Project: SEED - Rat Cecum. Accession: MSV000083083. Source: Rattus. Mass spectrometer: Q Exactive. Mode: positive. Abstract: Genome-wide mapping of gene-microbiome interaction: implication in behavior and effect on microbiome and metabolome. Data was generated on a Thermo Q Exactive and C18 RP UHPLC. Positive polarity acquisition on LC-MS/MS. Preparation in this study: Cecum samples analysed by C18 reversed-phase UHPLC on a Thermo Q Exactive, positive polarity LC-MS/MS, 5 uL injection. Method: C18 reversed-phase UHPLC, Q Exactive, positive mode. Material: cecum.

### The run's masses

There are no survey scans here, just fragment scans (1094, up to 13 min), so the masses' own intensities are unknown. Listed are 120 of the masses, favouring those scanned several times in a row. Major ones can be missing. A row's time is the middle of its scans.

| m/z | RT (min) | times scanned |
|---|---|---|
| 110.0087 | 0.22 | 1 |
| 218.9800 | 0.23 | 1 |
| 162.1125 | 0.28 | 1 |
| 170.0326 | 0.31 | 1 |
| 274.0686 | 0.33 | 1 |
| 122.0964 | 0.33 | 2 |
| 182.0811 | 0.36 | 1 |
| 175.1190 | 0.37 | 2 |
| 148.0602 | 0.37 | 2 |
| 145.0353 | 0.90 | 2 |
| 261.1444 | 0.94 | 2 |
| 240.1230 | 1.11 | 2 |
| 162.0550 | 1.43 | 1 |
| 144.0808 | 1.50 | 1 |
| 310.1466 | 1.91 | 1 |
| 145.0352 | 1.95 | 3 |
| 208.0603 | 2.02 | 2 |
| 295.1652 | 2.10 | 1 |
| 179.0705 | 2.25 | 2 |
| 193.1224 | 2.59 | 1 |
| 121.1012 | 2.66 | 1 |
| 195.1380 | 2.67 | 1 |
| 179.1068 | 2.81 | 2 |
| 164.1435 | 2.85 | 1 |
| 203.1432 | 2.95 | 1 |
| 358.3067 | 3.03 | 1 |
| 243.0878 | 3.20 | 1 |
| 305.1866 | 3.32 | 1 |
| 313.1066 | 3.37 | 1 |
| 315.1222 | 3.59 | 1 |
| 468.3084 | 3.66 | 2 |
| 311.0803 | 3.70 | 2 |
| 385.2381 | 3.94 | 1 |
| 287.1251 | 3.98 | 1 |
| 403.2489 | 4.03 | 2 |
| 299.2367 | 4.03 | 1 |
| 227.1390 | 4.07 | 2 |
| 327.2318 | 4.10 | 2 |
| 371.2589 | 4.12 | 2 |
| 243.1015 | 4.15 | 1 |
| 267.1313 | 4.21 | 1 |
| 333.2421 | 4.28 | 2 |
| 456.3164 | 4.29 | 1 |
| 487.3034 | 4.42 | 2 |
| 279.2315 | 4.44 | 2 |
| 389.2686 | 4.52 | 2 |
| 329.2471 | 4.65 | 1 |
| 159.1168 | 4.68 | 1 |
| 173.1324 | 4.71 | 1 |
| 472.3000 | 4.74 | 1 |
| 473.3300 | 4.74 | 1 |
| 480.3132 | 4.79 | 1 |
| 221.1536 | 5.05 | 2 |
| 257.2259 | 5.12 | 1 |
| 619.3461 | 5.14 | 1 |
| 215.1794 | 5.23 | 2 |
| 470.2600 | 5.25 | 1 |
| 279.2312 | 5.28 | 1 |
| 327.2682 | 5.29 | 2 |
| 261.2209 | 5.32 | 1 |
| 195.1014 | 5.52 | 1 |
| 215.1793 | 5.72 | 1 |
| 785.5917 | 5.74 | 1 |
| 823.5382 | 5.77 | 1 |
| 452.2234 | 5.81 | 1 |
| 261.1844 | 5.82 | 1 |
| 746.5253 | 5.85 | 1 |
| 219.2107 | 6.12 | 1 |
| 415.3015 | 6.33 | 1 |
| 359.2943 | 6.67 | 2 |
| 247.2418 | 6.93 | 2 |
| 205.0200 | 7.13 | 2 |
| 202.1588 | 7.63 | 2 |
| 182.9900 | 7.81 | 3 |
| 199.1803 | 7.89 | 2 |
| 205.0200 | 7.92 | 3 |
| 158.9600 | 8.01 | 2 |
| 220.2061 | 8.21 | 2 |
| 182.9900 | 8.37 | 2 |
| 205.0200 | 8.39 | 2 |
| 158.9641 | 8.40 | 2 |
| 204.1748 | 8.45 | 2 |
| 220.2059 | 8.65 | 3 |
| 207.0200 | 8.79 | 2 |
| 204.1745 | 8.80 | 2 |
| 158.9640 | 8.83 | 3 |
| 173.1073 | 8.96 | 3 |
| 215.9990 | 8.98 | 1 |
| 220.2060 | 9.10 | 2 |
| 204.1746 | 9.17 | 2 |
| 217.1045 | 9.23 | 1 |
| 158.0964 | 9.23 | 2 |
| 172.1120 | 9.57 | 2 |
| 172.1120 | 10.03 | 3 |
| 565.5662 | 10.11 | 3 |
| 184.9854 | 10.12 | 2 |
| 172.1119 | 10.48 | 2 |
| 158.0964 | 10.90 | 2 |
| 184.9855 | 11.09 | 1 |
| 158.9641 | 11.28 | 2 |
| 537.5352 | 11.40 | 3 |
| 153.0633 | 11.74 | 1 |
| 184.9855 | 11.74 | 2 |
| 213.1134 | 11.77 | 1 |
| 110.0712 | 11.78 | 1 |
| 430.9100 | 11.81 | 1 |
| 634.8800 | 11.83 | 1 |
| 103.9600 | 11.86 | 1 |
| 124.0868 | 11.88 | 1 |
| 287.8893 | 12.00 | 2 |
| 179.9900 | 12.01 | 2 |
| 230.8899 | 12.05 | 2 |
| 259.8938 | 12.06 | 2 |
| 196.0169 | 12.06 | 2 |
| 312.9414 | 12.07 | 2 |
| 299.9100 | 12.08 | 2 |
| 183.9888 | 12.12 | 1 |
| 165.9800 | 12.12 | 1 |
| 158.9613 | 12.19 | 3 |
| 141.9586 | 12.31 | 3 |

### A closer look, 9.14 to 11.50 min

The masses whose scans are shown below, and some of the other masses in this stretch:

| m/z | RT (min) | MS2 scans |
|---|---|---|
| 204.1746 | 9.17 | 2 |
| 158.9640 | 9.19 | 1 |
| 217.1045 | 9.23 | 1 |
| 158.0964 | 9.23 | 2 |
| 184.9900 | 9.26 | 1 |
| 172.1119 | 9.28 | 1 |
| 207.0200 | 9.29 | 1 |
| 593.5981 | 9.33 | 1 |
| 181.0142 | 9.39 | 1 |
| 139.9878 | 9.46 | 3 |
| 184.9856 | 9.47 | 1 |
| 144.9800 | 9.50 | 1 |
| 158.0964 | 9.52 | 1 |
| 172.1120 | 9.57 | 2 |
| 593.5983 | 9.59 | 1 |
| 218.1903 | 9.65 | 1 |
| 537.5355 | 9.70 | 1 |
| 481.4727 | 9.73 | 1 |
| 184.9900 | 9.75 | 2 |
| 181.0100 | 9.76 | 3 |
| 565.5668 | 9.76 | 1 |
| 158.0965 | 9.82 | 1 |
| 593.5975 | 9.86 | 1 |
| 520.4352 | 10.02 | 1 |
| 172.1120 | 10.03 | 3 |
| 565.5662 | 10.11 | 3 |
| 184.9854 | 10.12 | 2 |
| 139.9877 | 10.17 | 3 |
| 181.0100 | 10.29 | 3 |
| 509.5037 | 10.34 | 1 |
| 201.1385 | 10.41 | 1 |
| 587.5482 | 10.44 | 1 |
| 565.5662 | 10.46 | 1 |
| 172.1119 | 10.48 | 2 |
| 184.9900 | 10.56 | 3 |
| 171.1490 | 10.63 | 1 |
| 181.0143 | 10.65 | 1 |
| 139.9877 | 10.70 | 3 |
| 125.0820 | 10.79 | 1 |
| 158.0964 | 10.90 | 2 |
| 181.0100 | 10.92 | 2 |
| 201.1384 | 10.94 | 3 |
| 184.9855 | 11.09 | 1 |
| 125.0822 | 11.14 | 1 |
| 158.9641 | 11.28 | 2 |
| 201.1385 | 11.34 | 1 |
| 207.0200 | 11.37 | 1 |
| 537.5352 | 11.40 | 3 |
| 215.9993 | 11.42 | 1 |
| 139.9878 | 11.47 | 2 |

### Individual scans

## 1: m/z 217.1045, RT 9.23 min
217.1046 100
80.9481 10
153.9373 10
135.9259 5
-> Reads as inorganic or metal-containing ion. Estimated probability 0.80.

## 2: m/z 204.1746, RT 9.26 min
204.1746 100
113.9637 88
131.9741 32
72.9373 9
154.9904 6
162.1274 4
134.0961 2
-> Tentative composition C14H22N+. This scan alone may not settle the call. Some main peaks are unassigned, so the spectrum may be mixed.

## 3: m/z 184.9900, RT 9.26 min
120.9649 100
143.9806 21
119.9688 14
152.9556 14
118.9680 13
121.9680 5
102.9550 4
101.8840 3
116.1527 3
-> Reads as inorganic or metal-containing ion. Estimated probability 0.80.

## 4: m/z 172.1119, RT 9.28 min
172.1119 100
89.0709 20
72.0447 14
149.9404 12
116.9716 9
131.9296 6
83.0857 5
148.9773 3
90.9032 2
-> Tentative composition C12H14N+. May be an in-source fragment.

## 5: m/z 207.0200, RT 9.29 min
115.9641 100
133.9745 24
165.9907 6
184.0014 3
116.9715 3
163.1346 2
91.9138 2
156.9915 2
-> Reads as inorganic or metal-containing ion. This scan alone may not settle the call. Estimated probability 0.78.

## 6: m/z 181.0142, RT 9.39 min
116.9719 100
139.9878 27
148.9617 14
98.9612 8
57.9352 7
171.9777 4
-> Reads as inorganic or metal-containing ion. Estimated probability 0.80.

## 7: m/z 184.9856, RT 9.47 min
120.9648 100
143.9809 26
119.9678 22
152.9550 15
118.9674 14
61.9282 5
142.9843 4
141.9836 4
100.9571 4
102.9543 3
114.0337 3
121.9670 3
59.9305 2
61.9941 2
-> Reads as inorganic or metal-containing ion. Estimated probability 0.80.

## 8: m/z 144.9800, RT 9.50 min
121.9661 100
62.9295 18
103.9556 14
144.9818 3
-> Reads as inorganic or metal-containing ion. This scan alone may not settle the call. Estimated probability 0.78.

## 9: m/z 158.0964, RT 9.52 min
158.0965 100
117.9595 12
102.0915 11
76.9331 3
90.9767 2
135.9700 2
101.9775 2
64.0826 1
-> Reads as inorganic or metal-containing ion. This scan alone may not settle the call. Estimated probability 0.78.

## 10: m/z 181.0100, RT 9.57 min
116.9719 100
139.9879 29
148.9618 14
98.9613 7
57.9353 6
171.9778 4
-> Reads as inorganic or metal-containing ion. Estimated probability 0.80.

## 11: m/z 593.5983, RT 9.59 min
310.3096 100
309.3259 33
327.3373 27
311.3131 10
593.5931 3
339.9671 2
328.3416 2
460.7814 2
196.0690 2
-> Likely CCCCCCCCCCCCCCCCCC(=O)NCCNC(=O)CCCCCCCCCCCCCCCCC or a close isomer (C38H76N2O2, [M+H]+). Estimated probability 0.75. Likely class: Fatty Acyls.
Fragment ions:
309.3259 C20H41N2+
310.3096 C20H40NO+
327.3373 C20H43N2O+
593.5931 precursor

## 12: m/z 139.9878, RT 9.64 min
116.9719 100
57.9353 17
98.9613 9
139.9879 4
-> Reads as inorganic or metal-containing ion. Estimated probability 0.80.

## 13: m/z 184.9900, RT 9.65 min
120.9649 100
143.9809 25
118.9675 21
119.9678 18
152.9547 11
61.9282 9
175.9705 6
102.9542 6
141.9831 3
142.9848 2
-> Reads as inorganic or metal-containing ion. Estimated probability 0.80.

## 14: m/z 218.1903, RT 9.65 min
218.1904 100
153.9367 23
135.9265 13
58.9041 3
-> Tentative composition C15H24N+. This scan alone may not settle the call.

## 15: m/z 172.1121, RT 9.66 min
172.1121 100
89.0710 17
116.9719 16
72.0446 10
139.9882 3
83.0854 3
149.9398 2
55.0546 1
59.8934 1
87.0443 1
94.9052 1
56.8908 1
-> No annotation.

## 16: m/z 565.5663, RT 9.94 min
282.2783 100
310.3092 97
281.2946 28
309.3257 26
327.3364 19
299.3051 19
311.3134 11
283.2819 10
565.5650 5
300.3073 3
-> Likely N-[2-(hexadecanoylamino)ethyl]octadecanamide, CCCCCCCCCCCCCCCCCC(=O)NCCNC(=O)CCCCCCCCCCCCCCC or a close isomer (C36H72N2O2, [M+H]+). Estimated probability 0.73. Likely class: Fatty Acyls.
Fragment ions:
281.2946 C18H37N2+
282.2783 C18H36NO+
299.3051 C18H39N2O+
309.3257 C20H41N2+
310.3092 C20H40NO+
327.3364 C20H43N2O+
565.5650 precursor

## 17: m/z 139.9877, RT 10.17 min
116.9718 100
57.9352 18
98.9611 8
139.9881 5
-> Reads as inorganic or metal-containing ion. Estimated probability 0.80.

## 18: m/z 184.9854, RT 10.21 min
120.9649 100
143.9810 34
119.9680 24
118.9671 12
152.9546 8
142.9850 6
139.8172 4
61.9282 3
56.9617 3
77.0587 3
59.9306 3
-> Reads as inorganic or metal-containing ion. Estimated probability 0.80.

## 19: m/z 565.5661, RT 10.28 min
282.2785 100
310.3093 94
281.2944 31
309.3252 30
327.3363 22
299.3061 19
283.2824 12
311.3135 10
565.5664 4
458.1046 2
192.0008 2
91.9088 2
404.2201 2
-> Likely N-[2-(hexadecanoylamino)ethyl]octadecanamide, CCCCCCCCCCCCCCCCCC(=O)NCCNC(=O)CCCCCCCCCCCCCCC or a close isomer (C36H72N2O2, [M+H]+). Estimated probability 0.73. Likely class: Fatty Acyls.
Fragment ions:
281.2944 C18H37N2+
282.2785 C18H36NO+
299.3061 C18H39N2O+
309.3252 C20H41N2+
310.3093 C20H40NO+
327.3363 C20H43N2O+
565.5664 precursor

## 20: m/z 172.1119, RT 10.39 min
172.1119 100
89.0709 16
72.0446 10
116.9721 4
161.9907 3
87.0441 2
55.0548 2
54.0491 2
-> Tentative composition C12H14N+. This scan alone may not settle the call.

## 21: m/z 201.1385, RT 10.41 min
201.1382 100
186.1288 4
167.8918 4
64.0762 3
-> Tentative composition C13H17N2+.

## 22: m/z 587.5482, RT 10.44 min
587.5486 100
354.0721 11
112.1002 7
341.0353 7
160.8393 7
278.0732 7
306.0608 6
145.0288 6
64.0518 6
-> Composition C36H72N2NaO2+; not identified further. This ion alone may not settle the call.

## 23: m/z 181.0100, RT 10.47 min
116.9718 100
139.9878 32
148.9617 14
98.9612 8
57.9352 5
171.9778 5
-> Reads as inorganic or metal-containing ion. Estimated probability 0.80.

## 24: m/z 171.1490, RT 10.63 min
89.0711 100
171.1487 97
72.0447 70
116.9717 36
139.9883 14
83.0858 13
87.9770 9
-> Tentatively 3-Cyclohexyl-1,1-dimethylurea, CN(C)C(=O)NC1CCCCC1 (C9H18N2O, [M+H]+). Estimated probability 0.57.
Fragment ions:
72.0447 C3H6NO+ loss of C6H13N
83.0858 C6H11+ loss of C3H8N2O
89.0711 C3H9N2O+ loss of C6H10
171.1487 precursor
Possible structures for C9H18N2O [M+H]+ (probability):
3-Cyclohexyl-1,1-dimethylurea, CN(C)C(=O)NC1CCCCC1: 0.57
something else: 0.43

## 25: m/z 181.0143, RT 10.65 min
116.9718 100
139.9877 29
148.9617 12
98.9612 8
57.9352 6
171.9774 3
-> Reads as inorganic or metal-containing ion. Estimated probability 0.80.

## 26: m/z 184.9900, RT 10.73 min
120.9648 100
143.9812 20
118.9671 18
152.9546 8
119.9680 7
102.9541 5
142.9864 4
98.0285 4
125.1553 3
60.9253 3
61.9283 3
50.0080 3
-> Reads as inorganic or metal-containing ion. Estimated probability 0.80.

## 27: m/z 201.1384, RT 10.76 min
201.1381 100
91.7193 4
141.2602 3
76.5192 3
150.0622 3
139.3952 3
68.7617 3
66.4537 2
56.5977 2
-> Composition C13H17N2+; not identified further. This scan alone may not settle the call.

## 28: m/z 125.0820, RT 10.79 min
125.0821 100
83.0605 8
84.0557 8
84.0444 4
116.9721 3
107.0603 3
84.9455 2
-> Small ions: 84.0557 C3H6N3+, 84.0444 C4H6NO+, 83.0605 C4H7N2+.

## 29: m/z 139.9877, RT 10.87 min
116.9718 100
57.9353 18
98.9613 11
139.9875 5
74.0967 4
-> Reads as inorganic or metal-containing ion. Estimated probability 0.80.

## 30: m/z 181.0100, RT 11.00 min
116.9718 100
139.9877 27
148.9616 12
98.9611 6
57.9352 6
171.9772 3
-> Reads as inorganic or metal-containing ion. Estimated probability 0.80.

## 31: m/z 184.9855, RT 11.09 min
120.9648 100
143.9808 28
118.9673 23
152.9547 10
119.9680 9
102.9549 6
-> Reads as inorganic or metal-containing ion. Estimated probability 0.80.

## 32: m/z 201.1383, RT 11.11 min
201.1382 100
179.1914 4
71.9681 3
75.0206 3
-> Tentative composition C13H17N2+. This scan alone may not settle the call.

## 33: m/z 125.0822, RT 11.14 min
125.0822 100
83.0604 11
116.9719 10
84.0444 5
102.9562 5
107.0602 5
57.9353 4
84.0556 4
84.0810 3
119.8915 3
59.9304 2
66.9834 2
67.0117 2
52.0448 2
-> Small ions: 84.0810 C5H10N+, 84.0556 C3H6N3+, 84.0444 C4H6NO+, 83.0604 C4H7N2+.

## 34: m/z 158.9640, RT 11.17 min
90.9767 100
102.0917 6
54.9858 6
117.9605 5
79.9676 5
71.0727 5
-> Reads as salt cluster ion. Estimated probability 0.80.

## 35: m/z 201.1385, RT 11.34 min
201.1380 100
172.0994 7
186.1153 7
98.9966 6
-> Ion C13H17N2+, likely [M+H]+ of C13H16N2; structure open. Estimated probability 0.92.
Fragment ions:
172.0994 C11H12N2+•
186.1153 C12H14N2+•
201.1380 precursor

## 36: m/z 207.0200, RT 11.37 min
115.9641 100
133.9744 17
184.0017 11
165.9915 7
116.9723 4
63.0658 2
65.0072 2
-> Reads as inorganic or metal-containing ion. This scan alone may not settle the call. Estimated probability 0.78.

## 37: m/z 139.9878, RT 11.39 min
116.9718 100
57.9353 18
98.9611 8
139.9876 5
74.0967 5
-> Reads as inorganic or metal-containing ion. Estimated probability 0.80.

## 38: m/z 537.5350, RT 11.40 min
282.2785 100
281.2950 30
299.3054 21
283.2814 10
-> Tentatively N-[2-(hexadecanoylamino)ethyl]hexadecanamide, CCCCCCCCCCCCCCCC(=O)NCCNC(=O)CCCCCCCCCCCCCCC or a related isomer (C34H68N2O2, [M+H]+). Estimated probability 0.68. Likely class: Fatty Acyls.
Fragment ions:
281.2950 C18H37N2+
282.2785 C18H36NO+
299.3054 C18H39N2O+

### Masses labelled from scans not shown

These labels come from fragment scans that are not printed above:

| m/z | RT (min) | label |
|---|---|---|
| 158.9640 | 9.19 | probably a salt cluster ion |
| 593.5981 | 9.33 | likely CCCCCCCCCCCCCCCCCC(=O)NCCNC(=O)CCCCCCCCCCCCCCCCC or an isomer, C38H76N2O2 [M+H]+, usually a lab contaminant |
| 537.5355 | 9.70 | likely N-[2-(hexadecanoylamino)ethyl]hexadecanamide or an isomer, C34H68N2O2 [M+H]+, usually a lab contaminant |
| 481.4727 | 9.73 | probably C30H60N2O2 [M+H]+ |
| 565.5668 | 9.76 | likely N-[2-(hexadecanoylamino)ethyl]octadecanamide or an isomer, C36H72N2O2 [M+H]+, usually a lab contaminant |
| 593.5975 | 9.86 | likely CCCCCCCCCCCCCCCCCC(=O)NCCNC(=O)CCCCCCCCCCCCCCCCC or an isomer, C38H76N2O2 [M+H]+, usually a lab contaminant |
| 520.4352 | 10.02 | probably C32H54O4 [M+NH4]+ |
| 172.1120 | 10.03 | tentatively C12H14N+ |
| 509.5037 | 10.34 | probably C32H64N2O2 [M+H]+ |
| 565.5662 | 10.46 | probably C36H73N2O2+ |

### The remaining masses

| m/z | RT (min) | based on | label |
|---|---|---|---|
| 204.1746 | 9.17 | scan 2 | tentatively C14H22N+ (the spectrum may be mixed) |
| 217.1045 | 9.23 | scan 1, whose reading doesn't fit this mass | unknown |
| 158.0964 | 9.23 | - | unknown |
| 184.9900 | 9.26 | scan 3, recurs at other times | probably an inorganic or metal-containing ion (perhaps background, or a peak's tail) |
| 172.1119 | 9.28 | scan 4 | tentatively C12H14N+ |
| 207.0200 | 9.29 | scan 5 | probably an inorganic or metal-containing ion |
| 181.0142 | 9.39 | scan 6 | probably an inorganic or metal-containing ion |
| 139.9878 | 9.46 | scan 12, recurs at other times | probably an inorganic or metal-containing ion (perhaps background, or a peak's tail) |
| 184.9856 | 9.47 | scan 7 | probably an inorganic or metal-containing ion |
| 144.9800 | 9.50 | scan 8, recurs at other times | probably an inorganic or metal-containing ion (perhaps background, or a peak's tail) |
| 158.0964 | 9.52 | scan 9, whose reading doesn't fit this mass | unknown |
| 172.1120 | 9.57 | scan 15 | unknown |
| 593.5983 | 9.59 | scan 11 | likely CCCCCCCCCCCCCCCCCC(=O)NCCNC(=O)CCCCCCCCCCCCCCCCC or an isomer, C38H76N2O2 [M+H]+, usually a lab contaminant |
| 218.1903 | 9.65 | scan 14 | tentatively C15H24N+ |
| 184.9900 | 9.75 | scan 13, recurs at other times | probably an inorganic or metal-containing ion (perhaps background, or a peak's tail) |
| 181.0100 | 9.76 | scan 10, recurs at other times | probably an inorganic or metal-containing ion (perhaps background, or a peak's tail) |
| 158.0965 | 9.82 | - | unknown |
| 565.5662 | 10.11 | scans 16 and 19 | likely N-[2-(hexadecanoylamino)ethyl]octadecanamide or an isomer, C36H72N2O2 [M+H]+, usually a lab contaminant |
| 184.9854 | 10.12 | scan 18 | probably an inorganic or metal-containing ion |
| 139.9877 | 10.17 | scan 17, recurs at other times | probably an inorganic or metal-containing ion (perhaps background, or a peak's tail) |
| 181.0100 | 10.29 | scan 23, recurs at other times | probably an inorganic or metal-containing ion (perhaps background, or a peak's tail) |
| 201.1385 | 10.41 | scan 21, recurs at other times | tentatively C13H17N2+ (perhaps background, or a peak's tail) |
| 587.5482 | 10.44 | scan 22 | probably C36H72N2NaO2+ |
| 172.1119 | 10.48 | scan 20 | tentatively C12H14N+ |
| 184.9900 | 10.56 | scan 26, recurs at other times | probably an inorganic or metal-containing ion (perhaps background, or a peak's tail) |
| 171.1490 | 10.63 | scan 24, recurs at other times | tentatively 3-Cyclohexyl-1,1-dimethylurea, C9H18N2O [M+H]+ (perhaps background, or a peak's tail) |
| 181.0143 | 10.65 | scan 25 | probably an inorganic or metal-containing ion |
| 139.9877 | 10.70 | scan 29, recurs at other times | probably an inorganic or metal-containing ion (perhaps background, or a peak's tail) |
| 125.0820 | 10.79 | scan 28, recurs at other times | unknown (perhaps background, or a peak's tail) |
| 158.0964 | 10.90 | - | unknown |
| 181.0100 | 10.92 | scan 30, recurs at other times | probably an inorganic or metal-containing ion (perhaps background, or a peak's tail) |
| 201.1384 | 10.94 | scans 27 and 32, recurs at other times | probably C13H17N2+ (perhaps background, or a peak's tail) |
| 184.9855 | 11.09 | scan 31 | probably an inorganic or metal-containing ion |
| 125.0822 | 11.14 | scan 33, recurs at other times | unknown (perhaps background, or a peak's tail) |
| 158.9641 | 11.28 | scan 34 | probably a salt cluster ion |
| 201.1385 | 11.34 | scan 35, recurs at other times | probably C13H16N2 [M+H]+ (perhaps background, or a peak's tail) |
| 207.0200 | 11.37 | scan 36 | probably an inorganic or metal-containing ion |
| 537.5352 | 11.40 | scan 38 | tentatively N-[2-(hexadecanoylamino)ethyl]hexadecanamide or an isomer, C34H68N2O2 [M+H]+, usually a lab contaminant |
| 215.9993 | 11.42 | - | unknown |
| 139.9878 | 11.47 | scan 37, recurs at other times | probably an inorganic or metal-containing ion (perhaps background, or a peak's tail) |